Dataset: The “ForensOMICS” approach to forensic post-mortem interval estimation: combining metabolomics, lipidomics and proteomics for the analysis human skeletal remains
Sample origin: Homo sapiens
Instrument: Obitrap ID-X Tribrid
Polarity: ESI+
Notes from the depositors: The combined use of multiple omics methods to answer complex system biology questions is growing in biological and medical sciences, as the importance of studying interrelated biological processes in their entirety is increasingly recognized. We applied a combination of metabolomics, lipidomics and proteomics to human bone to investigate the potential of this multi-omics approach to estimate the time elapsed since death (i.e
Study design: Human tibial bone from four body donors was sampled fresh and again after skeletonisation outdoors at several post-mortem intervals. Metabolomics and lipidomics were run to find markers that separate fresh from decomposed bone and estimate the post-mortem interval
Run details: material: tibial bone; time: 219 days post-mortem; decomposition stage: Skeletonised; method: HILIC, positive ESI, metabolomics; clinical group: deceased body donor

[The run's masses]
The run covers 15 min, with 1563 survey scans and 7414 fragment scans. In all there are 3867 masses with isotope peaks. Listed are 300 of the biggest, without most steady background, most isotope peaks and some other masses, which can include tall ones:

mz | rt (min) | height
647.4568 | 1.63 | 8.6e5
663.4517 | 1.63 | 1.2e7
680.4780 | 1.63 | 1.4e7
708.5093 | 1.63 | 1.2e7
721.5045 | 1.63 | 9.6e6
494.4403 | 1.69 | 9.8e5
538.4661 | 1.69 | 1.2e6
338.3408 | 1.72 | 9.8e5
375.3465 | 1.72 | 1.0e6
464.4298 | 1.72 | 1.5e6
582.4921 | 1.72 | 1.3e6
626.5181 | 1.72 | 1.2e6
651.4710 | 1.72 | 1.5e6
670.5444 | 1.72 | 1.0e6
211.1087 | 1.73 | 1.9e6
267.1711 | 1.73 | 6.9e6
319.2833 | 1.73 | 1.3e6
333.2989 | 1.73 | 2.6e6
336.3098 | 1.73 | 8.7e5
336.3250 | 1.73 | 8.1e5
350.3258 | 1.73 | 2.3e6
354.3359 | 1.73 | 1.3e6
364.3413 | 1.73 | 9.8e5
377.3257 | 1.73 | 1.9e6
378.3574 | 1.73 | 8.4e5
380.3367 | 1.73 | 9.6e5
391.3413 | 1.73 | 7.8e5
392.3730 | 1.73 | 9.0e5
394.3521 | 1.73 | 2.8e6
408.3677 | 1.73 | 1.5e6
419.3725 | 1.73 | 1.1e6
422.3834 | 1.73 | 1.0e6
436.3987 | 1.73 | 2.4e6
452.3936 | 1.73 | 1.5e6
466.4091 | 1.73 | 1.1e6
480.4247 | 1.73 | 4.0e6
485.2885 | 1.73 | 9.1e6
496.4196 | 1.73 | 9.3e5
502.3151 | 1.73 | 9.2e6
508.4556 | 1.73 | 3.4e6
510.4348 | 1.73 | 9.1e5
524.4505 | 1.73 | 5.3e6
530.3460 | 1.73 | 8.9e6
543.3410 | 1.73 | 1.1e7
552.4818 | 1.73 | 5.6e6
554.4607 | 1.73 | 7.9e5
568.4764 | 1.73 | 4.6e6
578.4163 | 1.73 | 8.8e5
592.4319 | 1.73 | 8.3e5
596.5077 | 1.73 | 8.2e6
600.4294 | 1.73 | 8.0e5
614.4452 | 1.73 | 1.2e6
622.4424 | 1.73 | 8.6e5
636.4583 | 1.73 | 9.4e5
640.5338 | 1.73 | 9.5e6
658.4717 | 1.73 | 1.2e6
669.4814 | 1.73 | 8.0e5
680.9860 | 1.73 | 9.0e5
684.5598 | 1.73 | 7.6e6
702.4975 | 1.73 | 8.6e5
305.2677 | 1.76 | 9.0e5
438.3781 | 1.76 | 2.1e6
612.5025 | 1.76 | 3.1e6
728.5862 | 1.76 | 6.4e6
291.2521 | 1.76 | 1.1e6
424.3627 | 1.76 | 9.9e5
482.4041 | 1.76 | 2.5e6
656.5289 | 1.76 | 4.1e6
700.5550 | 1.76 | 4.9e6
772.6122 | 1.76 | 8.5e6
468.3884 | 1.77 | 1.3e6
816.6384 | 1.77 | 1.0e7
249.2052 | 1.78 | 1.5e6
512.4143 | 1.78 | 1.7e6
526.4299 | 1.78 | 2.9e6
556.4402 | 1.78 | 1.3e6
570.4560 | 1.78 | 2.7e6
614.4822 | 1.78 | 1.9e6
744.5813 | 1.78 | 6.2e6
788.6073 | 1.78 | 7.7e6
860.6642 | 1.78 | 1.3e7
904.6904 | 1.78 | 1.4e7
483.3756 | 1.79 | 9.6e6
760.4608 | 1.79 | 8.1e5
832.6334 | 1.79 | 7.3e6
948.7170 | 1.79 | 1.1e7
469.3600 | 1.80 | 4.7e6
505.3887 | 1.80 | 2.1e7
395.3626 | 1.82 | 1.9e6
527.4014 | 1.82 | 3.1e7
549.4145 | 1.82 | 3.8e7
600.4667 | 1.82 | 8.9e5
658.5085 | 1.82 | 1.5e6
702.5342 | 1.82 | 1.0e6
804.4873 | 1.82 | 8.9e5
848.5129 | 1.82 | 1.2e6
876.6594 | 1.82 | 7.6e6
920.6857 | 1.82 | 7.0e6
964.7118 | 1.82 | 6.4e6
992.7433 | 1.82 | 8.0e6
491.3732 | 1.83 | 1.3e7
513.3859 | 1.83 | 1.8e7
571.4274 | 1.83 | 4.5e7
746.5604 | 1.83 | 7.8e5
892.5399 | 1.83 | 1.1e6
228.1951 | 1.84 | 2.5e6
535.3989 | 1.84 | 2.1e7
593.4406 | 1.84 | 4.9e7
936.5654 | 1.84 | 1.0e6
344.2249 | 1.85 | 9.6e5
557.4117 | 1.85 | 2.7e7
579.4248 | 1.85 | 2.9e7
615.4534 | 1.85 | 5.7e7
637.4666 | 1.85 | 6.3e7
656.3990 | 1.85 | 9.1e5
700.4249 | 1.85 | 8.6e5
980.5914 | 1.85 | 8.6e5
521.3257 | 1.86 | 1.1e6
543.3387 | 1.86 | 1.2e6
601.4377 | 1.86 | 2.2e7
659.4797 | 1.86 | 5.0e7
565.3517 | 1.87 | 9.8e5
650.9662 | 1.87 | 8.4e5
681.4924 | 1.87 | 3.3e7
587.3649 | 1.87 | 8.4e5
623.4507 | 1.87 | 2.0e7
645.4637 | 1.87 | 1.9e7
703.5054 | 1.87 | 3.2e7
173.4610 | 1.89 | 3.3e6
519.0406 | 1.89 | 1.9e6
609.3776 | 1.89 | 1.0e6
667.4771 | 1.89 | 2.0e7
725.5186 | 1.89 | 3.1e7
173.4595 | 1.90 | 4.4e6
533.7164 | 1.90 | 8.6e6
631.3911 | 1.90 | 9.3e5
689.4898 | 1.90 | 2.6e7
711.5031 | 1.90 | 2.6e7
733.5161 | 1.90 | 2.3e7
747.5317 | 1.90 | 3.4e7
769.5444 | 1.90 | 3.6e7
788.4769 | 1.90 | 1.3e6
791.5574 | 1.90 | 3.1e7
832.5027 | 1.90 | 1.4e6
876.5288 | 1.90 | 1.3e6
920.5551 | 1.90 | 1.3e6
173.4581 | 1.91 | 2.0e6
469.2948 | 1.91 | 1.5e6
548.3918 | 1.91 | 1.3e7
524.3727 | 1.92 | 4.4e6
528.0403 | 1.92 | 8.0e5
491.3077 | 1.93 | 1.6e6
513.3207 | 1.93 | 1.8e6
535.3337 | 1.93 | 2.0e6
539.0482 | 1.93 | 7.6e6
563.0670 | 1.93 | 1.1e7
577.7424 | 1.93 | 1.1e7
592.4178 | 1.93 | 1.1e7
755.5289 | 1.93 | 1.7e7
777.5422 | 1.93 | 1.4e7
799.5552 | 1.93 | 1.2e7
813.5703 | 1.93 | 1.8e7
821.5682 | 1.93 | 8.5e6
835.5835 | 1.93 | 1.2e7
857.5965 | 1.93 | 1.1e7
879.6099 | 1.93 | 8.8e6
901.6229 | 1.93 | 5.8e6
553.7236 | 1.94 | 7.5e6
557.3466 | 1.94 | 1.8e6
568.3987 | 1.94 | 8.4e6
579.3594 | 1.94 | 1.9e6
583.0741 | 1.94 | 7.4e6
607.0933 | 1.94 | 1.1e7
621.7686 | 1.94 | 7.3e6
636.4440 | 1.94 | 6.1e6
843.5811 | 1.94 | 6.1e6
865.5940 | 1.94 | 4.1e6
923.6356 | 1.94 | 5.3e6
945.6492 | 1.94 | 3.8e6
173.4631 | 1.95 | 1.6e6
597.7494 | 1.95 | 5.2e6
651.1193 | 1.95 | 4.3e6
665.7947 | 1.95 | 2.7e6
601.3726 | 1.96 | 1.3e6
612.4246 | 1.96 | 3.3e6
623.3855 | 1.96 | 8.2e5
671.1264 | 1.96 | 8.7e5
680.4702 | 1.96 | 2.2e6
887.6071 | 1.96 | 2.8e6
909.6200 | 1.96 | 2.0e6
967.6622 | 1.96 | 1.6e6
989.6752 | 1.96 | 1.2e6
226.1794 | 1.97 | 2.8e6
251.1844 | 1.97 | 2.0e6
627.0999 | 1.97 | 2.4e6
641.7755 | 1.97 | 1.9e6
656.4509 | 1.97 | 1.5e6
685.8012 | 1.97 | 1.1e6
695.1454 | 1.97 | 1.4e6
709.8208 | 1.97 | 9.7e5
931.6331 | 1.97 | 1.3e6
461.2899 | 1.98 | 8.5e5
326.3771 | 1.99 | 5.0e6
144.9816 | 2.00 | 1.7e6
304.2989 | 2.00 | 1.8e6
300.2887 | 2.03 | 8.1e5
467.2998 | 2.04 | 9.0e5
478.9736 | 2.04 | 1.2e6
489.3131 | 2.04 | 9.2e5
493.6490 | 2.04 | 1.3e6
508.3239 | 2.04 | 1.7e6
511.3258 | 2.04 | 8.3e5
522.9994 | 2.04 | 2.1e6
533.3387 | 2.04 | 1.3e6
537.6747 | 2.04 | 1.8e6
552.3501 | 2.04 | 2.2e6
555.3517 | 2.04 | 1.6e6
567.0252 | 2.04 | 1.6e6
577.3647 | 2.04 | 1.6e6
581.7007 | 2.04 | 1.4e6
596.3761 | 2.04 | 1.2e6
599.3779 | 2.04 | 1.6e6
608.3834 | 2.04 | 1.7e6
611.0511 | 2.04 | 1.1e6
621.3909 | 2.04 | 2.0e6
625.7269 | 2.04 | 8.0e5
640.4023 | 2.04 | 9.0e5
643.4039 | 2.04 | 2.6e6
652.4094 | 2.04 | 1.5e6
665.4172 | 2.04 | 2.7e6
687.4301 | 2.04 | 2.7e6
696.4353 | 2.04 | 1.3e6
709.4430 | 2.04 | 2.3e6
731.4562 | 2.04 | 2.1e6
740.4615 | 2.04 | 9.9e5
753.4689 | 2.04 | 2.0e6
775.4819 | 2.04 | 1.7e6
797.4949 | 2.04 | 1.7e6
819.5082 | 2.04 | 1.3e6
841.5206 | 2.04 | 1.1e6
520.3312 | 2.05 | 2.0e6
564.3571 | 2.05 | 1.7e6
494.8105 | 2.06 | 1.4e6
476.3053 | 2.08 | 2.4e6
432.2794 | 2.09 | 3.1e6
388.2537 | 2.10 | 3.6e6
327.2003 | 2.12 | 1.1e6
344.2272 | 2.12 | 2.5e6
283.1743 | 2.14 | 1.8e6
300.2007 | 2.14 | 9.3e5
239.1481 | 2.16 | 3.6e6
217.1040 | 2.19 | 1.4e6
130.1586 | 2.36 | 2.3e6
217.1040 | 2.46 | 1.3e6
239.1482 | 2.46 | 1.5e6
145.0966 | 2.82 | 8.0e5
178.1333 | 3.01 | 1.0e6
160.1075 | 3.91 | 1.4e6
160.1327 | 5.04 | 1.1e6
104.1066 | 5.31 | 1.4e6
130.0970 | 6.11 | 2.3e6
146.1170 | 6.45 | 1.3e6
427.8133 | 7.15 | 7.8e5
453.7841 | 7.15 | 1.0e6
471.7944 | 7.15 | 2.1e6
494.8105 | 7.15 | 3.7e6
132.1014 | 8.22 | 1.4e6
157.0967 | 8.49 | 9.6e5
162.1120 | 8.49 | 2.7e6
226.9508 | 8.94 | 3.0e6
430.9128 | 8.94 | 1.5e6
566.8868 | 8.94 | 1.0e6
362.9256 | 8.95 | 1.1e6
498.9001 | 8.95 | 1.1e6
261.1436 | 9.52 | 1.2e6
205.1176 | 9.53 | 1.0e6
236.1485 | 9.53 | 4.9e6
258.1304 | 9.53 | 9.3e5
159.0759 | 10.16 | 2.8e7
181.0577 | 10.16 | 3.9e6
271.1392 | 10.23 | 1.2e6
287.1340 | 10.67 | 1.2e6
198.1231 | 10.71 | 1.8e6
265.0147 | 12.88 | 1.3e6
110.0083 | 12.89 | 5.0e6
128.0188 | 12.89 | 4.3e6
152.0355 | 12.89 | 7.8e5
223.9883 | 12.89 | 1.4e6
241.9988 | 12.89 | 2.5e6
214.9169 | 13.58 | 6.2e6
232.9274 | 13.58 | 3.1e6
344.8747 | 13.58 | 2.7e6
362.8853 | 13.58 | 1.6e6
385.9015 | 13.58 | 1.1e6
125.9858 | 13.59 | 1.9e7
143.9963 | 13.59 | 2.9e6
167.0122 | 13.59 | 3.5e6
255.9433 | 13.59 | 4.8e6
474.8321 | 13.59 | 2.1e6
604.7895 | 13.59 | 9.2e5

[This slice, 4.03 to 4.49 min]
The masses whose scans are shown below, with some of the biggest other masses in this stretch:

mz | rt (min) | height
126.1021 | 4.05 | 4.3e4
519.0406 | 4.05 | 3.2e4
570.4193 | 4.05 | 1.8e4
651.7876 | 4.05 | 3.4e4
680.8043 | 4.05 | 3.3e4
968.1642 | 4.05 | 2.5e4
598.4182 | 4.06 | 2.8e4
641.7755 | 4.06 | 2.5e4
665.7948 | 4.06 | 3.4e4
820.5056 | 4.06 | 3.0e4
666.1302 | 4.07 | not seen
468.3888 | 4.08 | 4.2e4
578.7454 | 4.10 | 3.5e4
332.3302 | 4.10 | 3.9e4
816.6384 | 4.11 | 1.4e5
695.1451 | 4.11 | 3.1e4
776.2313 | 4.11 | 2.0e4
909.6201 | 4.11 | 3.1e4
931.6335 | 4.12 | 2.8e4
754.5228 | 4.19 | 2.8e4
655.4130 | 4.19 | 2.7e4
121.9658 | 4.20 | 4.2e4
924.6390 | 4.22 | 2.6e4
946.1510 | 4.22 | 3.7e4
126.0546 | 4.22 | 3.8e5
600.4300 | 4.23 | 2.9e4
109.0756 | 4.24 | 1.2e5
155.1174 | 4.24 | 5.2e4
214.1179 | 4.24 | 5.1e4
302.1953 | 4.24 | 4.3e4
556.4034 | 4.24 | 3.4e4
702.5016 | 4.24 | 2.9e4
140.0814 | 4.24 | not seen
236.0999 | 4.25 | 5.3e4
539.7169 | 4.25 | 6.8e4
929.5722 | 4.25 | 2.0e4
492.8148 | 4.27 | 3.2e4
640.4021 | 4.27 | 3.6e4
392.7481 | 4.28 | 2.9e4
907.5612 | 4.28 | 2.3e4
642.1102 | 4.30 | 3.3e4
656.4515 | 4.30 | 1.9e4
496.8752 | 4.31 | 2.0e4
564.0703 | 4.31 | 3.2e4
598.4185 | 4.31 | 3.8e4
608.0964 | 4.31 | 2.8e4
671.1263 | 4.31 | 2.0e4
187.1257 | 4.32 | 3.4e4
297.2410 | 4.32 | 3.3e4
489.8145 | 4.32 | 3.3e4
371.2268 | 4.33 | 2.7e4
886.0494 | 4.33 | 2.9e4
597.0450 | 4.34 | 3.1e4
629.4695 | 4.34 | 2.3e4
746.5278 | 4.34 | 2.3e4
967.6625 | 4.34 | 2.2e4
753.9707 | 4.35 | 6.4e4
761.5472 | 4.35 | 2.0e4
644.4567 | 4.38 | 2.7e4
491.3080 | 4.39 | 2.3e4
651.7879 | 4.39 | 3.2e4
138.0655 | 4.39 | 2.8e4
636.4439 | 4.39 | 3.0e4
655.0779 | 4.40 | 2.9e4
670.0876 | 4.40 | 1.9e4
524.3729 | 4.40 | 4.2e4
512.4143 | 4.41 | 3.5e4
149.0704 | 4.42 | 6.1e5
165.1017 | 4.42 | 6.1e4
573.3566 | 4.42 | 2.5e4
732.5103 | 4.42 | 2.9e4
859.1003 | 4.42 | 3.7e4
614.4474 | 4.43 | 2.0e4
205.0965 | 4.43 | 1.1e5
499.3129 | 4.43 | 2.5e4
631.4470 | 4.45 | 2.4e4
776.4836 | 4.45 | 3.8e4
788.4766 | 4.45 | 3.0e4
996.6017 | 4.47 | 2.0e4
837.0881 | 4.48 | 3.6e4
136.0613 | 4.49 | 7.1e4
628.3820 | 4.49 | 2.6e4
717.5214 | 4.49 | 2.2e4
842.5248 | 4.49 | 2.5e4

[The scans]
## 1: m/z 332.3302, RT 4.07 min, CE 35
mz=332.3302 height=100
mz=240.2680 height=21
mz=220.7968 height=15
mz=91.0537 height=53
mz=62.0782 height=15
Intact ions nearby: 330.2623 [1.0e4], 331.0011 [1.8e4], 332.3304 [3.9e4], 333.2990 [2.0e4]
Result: Tentatively Benzyl-dimethyl-tetradecylammonium, CCCCCCCCCCCCCC[N+](C)(C)Cc1ccccc1 or a related isomer (C23H42N, [M]+).
Peak assignments:
- 91.0537 C7H7+
- 240.2680 C16H34N+ (C7H8 lost)
- 332.3302 C23H42N+ (precursor)

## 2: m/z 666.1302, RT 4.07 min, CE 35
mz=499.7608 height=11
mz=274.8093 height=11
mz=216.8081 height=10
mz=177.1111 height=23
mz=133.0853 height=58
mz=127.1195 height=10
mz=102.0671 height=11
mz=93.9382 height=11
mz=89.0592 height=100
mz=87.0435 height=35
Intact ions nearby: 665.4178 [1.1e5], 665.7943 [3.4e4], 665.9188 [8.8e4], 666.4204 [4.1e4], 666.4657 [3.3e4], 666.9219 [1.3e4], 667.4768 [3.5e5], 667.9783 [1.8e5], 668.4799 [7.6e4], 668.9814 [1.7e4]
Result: No formula scored well. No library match.

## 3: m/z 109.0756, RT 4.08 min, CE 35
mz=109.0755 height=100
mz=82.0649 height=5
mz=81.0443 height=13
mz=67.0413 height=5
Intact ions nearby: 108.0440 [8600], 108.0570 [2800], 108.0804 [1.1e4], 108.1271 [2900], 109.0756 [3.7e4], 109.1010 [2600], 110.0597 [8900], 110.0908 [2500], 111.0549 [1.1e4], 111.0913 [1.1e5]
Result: C6H9N2+; most likely C6H8N2 as [M+H]+. No structure assigned.
Peak assignments:
- 81.0443 C4H5N2+ (C2H4 lost)
- 82.0649 C5H8N+ (HCN lost)
- 109.0755 C6H9N2+ (precursor)

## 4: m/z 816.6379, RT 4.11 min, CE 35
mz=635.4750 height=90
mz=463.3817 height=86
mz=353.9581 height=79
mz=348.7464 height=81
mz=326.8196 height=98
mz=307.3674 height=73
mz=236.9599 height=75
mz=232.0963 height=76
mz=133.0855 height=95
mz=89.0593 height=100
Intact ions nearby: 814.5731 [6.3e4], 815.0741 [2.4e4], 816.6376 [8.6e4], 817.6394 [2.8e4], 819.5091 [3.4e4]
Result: Best ion formula, uncertain: C42H90NO13+. This scan alone may not settle the call. Some main peaks are unassigned, so the spectrum may be mixed.

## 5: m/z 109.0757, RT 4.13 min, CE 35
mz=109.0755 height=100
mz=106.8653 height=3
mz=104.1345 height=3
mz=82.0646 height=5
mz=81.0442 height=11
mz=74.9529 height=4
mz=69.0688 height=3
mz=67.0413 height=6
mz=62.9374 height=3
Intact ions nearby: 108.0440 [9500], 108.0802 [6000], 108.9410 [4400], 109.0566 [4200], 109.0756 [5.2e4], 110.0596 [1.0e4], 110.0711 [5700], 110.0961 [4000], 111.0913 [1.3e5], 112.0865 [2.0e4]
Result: C6H9N2+; most likely C6H8N2 as [M+H]+. No structure assigned.
Peak assignments:
- 69.0688 C5H9+ (CN2 lost)
- 81.0442 C4H5N2+ (C2H4 lost)
- 82.0646 C5H8N+ (HCN lost)
- 109.0755 C6H9N2+ (precursor)

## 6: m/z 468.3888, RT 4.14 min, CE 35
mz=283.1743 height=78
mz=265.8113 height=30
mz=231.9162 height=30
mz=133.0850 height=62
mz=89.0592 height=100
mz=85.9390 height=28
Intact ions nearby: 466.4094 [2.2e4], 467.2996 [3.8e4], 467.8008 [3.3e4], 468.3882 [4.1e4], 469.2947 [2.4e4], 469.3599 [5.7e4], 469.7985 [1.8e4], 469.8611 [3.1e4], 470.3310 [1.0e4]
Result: C24H54NO7+; most likely C24H50O7 as [M+NH4]+. No structure assigned.
Possible structures for C24H50O7 [M+NH4]+ (probability):
- Hexaethylene glycol monododecyl ether, CCCCCCCCCCCCOCCOCCOCCOCCOCCOCCO: 14%
- CCCCCCCCCCC(C)OCCOCCOCCOCCOCCOCCO (in silico): 10%
- CC(C)CC(C)CC(CC(C)C)OCCOCCOCCOCCOCCOCCO: 5%
- not listed: 71%
Peak assignments:
- 283.1743 C12H27O7+ (C12H27N lost)

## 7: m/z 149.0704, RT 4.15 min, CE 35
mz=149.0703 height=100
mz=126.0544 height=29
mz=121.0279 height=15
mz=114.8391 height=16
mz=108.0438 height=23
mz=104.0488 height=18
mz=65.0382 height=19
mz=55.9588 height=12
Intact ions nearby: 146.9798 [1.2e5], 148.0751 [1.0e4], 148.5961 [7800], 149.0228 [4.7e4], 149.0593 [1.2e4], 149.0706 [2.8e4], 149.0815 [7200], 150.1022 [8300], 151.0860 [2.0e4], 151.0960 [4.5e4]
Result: Best ion formula, uncertain: C8H9N2O+. The spectrum may be mixed.

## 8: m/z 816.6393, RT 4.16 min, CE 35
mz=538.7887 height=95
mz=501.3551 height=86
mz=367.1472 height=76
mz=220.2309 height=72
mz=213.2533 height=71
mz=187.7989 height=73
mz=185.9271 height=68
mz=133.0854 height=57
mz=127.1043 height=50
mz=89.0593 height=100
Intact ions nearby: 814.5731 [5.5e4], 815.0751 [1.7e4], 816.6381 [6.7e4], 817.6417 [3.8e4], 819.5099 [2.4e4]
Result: Best ion formula, uncertain: C42H90NO13+. This scan alone may not settle the call. Some main peaks are unassigned, so the spectrum may be mixed.

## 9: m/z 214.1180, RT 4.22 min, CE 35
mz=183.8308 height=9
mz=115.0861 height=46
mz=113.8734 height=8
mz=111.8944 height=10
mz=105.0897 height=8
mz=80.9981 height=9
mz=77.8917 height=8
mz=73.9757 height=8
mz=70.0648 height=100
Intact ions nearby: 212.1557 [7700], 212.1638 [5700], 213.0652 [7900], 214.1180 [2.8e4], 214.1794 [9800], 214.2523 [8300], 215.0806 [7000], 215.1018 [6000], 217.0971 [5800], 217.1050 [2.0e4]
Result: Best ion formula, uncertain: C9H16N3O3+.
Peak assignments:
- 70.0648 C4H8N+ (C5H8N2O3 lost)
- 105.0897 C5H13O2+ (C4H3N3O lost)
- 115.0861 C5H11N2O+ (C4H5NO2 lost)

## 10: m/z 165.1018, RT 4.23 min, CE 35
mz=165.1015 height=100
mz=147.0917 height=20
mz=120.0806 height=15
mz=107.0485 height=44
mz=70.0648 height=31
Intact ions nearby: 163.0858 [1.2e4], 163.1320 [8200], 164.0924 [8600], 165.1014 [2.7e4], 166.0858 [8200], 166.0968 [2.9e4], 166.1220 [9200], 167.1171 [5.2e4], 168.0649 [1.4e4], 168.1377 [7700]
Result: C9H13N2O+; most likely C9H12N2O as [M+H]+. No structure assigned.
Possible structures for C9H12N2O [M+H]+ (probability):
- 3-(Azetidin-2-ylmethoxy)pyridine, c1cncc(OCC2CCN2)c1: 15%
- not listed: 85%
Peak assignments:
- 70.0648 C4H8N+ (C5H5NO lost)
- 107.0485 C7H7O+ (C2H6N2 lost)
- 120.0806 C8H10N+ (CH3NO lost)
- 147.0917 C9H11N2+ (H2O lost)
- 165.1015 C9H13N2O+ (precursor)

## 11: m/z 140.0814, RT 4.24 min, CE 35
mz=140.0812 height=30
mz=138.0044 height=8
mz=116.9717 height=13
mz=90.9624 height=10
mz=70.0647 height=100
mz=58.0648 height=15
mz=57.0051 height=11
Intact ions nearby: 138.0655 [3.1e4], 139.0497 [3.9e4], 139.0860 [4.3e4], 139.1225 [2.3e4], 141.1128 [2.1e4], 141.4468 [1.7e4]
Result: Composition C6H10N3O+; not identified further.
Peak assignments:
- 58.0648 C3H8N+ (C3H2N2O lost)
- 70.0647 C4H8N+ (C2H2N2O lost)
- 140.0812 C6H10N3O+ (precursor)

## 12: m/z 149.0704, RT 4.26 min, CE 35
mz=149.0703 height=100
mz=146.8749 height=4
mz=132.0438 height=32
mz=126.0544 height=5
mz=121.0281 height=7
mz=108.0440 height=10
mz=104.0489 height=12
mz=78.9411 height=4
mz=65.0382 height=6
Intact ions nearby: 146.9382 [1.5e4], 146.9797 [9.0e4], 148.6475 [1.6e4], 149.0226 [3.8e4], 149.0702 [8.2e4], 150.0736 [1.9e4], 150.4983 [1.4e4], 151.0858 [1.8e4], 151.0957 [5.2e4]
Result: Composition C8H9N2O+; not identified further.
Peak assignments:
- 65.0382 C5H5+ (C3H4N2O lost)
- 104.0489 C7H6N+ (CH3NO lost)
- 108.0440 C6H6NO+ (C2H3N lost)
- 132.0438 C8H6NO+ (NH3 lost)
- 149.0703 C8H9N2O+ (precursor)

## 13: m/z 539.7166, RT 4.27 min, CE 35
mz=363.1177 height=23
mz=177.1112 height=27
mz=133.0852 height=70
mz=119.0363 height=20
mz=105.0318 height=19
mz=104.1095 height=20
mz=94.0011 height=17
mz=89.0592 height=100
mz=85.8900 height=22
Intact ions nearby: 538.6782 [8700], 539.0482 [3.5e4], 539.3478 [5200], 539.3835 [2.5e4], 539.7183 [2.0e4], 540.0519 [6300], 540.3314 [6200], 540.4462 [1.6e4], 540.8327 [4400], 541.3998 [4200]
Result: No formula scored well. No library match. The spectrum may be mixed.

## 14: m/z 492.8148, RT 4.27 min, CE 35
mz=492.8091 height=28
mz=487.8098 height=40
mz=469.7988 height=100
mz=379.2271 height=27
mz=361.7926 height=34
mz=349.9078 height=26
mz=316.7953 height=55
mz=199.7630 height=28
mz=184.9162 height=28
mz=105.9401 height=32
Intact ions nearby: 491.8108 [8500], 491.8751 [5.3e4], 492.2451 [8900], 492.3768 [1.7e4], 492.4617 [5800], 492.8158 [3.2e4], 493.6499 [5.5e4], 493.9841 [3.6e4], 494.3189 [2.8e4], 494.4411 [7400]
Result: Reads as inorganic or metal-containing ion. The spectrum may be mixed.

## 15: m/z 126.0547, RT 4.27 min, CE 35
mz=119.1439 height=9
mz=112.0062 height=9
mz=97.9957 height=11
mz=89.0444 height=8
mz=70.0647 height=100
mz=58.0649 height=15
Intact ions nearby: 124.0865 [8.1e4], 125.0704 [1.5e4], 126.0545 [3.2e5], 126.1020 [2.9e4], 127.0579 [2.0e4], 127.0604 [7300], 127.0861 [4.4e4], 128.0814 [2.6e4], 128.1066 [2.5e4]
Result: Composition C6H8NO2+; not identified further.
Peak assignments:
- 70.0647 C4H8N+ (C2O2 lost)

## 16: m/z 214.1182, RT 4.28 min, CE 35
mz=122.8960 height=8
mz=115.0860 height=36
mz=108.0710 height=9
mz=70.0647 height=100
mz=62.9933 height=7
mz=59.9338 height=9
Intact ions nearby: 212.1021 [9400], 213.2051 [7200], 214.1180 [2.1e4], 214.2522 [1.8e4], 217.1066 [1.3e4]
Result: Best ion formula, uncertain: C9H16N3O3+.
Possible structures for C9H15N3O3 [M+H]+ (probability):
- 1-(2-acetamidoacetyl)pyrrolidine-2-carboxamide, CC(=O)NCC(=O)N1CCCC1C(N)=O: 11%
- not listed: 89%
Peak assignments:
- 70.0647 C4H8N+ (C5H8N2O3 lost)
- 115.0860 C5H11N2O+ (C4H5NO2 lost)

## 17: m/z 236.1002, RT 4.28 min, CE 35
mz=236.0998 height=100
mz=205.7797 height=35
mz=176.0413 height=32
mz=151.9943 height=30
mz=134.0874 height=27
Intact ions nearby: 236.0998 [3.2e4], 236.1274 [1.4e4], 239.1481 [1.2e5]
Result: Best ion formula, uncertain: C9H15N3NaO3+. Another ion of the same compound would help confirm this.

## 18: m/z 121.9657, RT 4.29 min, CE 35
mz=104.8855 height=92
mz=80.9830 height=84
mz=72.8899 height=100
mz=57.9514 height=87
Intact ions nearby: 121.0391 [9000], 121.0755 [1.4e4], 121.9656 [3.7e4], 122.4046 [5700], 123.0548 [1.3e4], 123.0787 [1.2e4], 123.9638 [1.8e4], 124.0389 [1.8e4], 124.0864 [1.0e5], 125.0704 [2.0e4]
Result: Reads as inorganic or metal-containing ion.

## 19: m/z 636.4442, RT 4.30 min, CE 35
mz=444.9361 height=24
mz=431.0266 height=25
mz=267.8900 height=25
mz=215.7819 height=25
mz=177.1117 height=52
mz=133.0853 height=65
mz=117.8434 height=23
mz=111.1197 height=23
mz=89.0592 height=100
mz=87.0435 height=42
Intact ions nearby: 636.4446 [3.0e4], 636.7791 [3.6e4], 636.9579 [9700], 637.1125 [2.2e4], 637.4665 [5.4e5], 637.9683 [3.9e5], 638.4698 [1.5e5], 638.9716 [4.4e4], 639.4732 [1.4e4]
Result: Formula candidates: C36H62NO8+ 0.40. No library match. The spectrum may be mixed.

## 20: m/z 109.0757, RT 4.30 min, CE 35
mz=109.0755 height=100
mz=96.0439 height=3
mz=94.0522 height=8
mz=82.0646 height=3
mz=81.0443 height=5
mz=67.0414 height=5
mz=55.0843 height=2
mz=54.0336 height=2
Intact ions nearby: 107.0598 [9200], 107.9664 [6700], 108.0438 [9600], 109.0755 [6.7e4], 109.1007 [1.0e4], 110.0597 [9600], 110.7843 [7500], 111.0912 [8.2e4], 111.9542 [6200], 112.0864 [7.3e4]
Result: [M+H]+ of C6H8N2; best candidate, uncertain: 2-Ethylpyrazine, CCc1cnccn1. Class: Diazines.
Possible structures for C6H8N2 [M+H]+ (probability):
- 2-Ethylpyrazine, CCc1cnccn1: 61%
- not listed: 39%
Peak assignments:
- 54.0336 C3H4N+ (C3H5N lost)
- 81.0443 C4H5N2+ (C2H4 lost)
- 82.0646 C5H8N+ (HCN lost)
- 94.0522 C5H6N2+•
- 109.0755 C6H9N2+ (precursor)

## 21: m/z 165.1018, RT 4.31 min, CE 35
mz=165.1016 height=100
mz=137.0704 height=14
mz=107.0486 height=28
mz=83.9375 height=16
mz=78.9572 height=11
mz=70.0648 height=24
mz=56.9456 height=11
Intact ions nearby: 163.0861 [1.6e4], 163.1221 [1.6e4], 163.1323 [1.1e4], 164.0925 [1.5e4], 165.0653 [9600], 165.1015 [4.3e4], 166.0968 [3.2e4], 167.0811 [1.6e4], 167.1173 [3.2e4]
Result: Best ion formula, uncertain: C9H13N2O+.
Peak assignments:
- 70.0648 C4H8N+ (C5H5NO lost)
- 107.0486 C7H7O+ (C2H6N2 lost)
- 137.0704 C7H9N2O+ (C2H4 lost)
- 165.1016 C9H13N2O+ (precursor)

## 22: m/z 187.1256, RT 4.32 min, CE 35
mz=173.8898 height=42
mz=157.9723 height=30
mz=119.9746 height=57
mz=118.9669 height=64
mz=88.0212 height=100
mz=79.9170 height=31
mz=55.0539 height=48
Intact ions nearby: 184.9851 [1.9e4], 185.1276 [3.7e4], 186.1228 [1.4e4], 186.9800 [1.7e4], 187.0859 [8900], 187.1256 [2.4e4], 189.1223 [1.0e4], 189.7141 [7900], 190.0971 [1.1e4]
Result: Composition C9H19N2S+; not identified further. This scan alone may not settle the call. Some main peaks are unassigned, so the spectrum may be mixed. The spectrum may be mixed.

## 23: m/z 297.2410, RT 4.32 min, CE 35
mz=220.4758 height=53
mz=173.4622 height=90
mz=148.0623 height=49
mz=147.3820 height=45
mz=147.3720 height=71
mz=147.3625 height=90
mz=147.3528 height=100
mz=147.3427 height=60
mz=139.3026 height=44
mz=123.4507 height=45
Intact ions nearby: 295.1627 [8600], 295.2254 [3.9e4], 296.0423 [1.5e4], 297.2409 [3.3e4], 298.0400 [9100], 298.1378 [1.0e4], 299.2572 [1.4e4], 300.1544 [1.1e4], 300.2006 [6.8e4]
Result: Composition C18H33O3+; not identified further. This scan alone may not settle the call. Some main peaks are unassigned, so the spectrum may be mixed.

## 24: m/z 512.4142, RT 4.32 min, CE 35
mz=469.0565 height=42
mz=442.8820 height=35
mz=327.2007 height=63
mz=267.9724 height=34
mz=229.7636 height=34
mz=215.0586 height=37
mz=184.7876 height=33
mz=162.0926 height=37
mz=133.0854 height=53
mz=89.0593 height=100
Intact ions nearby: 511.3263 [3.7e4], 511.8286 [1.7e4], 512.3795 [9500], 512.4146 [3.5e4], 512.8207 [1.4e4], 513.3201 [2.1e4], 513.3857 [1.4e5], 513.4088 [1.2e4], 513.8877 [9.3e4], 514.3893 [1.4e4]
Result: C26H58NO8+; most likely C26H54O8 as [M+NH4]+. No structure assigned. The spectrum may be mixed.

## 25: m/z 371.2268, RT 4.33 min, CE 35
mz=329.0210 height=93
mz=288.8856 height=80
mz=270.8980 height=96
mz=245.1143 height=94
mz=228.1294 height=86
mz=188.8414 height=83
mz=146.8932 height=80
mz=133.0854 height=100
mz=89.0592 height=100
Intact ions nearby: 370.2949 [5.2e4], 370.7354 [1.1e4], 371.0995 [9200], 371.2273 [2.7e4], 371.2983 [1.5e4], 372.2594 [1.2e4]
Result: Best ion formula, uncertain: C16H35O9+. Possibly formed in the source. Some main peaks are unassigned, so the spectrum may be mixed. The spectrum may be mixed.

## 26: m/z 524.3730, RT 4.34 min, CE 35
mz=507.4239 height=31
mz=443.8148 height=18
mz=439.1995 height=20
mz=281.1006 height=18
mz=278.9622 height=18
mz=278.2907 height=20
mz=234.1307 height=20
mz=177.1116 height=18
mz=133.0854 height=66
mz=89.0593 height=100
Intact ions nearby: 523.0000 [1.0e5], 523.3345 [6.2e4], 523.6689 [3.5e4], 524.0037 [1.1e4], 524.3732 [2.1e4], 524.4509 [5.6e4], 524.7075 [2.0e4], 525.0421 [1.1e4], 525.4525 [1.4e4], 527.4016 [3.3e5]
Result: No formula scored well. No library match. The spectrum may be mixed.

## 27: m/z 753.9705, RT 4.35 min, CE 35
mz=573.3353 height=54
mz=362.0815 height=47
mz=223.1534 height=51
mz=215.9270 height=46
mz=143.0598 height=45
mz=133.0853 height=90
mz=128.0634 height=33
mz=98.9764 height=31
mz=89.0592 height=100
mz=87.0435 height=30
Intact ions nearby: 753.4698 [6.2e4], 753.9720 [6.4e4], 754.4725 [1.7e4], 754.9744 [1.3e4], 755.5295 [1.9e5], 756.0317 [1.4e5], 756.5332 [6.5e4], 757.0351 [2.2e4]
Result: No formula scored well. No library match. The spectrum may be mixed.

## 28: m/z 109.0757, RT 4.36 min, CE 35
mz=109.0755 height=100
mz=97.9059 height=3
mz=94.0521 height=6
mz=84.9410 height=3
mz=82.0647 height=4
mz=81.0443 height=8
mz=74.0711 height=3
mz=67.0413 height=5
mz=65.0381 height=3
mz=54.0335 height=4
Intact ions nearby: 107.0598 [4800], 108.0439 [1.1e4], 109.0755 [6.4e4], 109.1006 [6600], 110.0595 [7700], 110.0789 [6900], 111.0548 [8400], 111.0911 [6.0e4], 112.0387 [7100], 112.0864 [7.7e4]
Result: Composition C6H9N2+; not identified further. This scan alone may not settle the call.
Peak assignments:
- 54.0335 C3H4N+ (C3H5N lost)
- 65.0381 C5H5+ (CH4N2 lost)
- 81.0443 C4H5N2+ (C2H4 lost)
- 82.0647 C5H8N+ (HCN lost)
- 94.0521 C5H6N2+•
- 109.0755 C6H9N2+ (precursor)

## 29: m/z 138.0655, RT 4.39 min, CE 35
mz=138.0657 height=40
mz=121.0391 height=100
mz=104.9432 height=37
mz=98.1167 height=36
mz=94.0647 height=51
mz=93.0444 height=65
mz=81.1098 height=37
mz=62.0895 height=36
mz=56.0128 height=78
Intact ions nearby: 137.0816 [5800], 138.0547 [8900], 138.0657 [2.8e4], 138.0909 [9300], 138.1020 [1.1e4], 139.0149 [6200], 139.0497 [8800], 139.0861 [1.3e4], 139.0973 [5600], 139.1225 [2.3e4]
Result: C6H8N3O+; most likely C6H7N3O as [M+H]+. No structure assigned. The spectrum may be mixed.
Possible structures for C6H7N3O [M+H]+ (probability):
- isoniazid, NNC(=O)c1ccncc1: 35%
- Nicotinic acid hydrazide, NNC(=O)c1cccnc1: 4%
- not listed: 61%
Peak assignments:
- 56.0128 C2H2NO+ (C4H6N2 lost)
- 93.0444 C5H5N2+ (CH3NO lost)
- 121.0391 C6H5N2O+ (NH3 lost)
- 138.0657 C6H8N3O+ (precursor)

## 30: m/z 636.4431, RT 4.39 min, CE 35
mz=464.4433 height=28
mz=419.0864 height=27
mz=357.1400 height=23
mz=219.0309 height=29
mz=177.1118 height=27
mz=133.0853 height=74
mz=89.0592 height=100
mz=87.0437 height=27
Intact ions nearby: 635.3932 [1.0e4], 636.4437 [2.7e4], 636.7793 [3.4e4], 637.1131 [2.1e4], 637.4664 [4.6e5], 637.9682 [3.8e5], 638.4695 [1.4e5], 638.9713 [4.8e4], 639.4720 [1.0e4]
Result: Formula candidates: C36H62NO8+ 0.14. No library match. The spectrum may be mixed.

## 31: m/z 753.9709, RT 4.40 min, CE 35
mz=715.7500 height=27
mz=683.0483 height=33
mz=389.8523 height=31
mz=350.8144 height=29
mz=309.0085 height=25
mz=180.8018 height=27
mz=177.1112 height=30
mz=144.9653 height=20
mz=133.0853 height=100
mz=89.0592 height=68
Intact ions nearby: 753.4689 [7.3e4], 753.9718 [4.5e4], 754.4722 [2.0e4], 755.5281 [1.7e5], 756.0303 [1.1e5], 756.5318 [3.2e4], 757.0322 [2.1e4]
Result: No formula scored well. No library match. The spectrum may be mixed.

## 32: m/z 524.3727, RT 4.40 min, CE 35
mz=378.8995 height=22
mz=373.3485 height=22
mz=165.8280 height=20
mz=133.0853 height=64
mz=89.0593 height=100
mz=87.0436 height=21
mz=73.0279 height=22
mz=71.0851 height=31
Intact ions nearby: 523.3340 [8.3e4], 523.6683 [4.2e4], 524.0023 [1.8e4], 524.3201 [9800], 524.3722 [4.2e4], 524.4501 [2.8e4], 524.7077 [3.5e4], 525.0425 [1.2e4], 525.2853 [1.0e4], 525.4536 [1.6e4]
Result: No formula scored well. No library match. The spectrum may be mixed.

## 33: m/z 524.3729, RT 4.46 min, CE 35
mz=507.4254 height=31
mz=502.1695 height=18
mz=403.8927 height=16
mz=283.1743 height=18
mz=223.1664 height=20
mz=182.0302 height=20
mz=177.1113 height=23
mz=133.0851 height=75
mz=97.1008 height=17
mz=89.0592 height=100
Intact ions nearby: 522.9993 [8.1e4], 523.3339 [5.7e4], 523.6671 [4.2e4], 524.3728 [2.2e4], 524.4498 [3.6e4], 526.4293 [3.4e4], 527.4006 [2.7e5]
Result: No formula scored well. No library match. The spectrum may be mixed.

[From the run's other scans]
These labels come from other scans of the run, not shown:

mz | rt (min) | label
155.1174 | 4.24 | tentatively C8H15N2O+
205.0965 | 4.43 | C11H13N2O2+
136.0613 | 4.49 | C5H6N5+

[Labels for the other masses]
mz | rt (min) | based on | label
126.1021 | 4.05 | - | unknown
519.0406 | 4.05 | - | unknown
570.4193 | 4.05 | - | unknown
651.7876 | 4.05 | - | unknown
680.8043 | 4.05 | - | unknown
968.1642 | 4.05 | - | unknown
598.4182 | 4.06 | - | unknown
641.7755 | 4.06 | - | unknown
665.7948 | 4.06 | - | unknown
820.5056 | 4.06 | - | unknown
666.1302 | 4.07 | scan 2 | unknown
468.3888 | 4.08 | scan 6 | probably C24H50O7 [M+NH4]+
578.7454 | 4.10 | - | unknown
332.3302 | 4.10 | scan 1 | tentatively Benzyl-dimethyl-tetradecylammonium or an isomer, C23H42N [M]+, usually a lab contaminant
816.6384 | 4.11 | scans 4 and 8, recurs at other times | tentatively C42H90NO13+ (the spectrum may be mixed) (perhaps background, or a peak's tail)
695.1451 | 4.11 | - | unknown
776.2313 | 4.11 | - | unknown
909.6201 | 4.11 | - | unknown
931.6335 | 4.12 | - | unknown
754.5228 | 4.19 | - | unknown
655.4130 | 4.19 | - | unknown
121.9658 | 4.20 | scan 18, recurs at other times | probably an inorganic or metal-containing ion (perhaps background, or a peak's tail)
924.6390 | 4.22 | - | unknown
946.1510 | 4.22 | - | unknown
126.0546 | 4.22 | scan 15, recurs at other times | C6H8NO2+ (perhaps background, or a peak's tail)
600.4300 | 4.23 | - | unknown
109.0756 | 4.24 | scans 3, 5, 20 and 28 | tentatively 2-Ethylpyrazine, C6H8N2 [M+H]+
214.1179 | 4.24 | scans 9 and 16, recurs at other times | tentatively C9H16N3O3+ (perhaps background, or a peak's tail)
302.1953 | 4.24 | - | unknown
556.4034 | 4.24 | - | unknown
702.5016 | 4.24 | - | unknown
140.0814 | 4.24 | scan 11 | C6H10N3O+ (not in the survey scan, so doubtful)
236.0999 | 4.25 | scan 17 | tentatively C9H15N3NaO3+
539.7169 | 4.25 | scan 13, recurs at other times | unknown (perhaps background, or a peak's tail)
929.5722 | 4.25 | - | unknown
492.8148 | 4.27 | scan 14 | probably an inorganic or metal-containing ion
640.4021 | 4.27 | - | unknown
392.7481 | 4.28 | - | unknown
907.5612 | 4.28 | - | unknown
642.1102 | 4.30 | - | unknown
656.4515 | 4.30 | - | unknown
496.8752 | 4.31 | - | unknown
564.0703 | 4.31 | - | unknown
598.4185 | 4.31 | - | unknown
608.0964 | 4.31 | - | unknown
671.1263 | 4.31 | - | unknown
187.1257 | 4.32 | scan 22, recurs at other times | probably C9H19N2S+ (the spectrum may be mixed) (perhaps background, or a peak's tail)
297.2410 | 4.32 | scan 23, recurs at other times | probably C18H33O3+ (the spectrum may be mixed) (perhaps background, or a peak's tail)
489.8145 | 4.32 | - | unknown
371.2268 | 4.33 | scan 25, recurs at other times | tentatively C16H35O9+ (the spectrum may be mixed) (perhaps background, or a peak's tail)
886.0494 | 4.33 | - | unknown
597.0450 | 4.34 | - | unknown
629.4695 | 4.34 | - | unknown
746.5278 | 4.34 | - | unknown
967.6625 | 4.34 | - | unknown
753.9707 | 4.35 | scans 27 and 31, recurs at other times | unknown (perhaps background, or a peak's tail)
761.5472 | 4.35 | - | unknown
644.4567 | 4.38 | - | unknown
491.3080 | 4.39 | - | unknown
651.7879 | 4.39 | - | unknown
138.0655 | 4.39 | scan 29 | probably C6H7N3O [M+H]+ (the spectrum may be mixed)
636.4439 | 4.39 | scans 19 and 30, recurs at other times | unknown (perhaps background, or a peak's tail)
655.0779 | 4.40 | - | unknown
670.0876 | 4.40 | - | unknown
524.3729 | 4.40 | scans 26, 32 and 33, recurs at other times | unknown (perhaps background, or a peak's tail)
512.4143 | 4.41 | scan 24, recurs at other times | probably C26H54O8 [M+NH4]+ (the spectrum may be mixed) (perhaps background, or a peak's tail)
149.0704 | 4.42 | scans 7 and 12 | tentatively C8H9N2O+ (the spectrum may be mixed)
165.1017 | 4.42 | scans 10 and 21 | probably C9H12N2O [M+H]+
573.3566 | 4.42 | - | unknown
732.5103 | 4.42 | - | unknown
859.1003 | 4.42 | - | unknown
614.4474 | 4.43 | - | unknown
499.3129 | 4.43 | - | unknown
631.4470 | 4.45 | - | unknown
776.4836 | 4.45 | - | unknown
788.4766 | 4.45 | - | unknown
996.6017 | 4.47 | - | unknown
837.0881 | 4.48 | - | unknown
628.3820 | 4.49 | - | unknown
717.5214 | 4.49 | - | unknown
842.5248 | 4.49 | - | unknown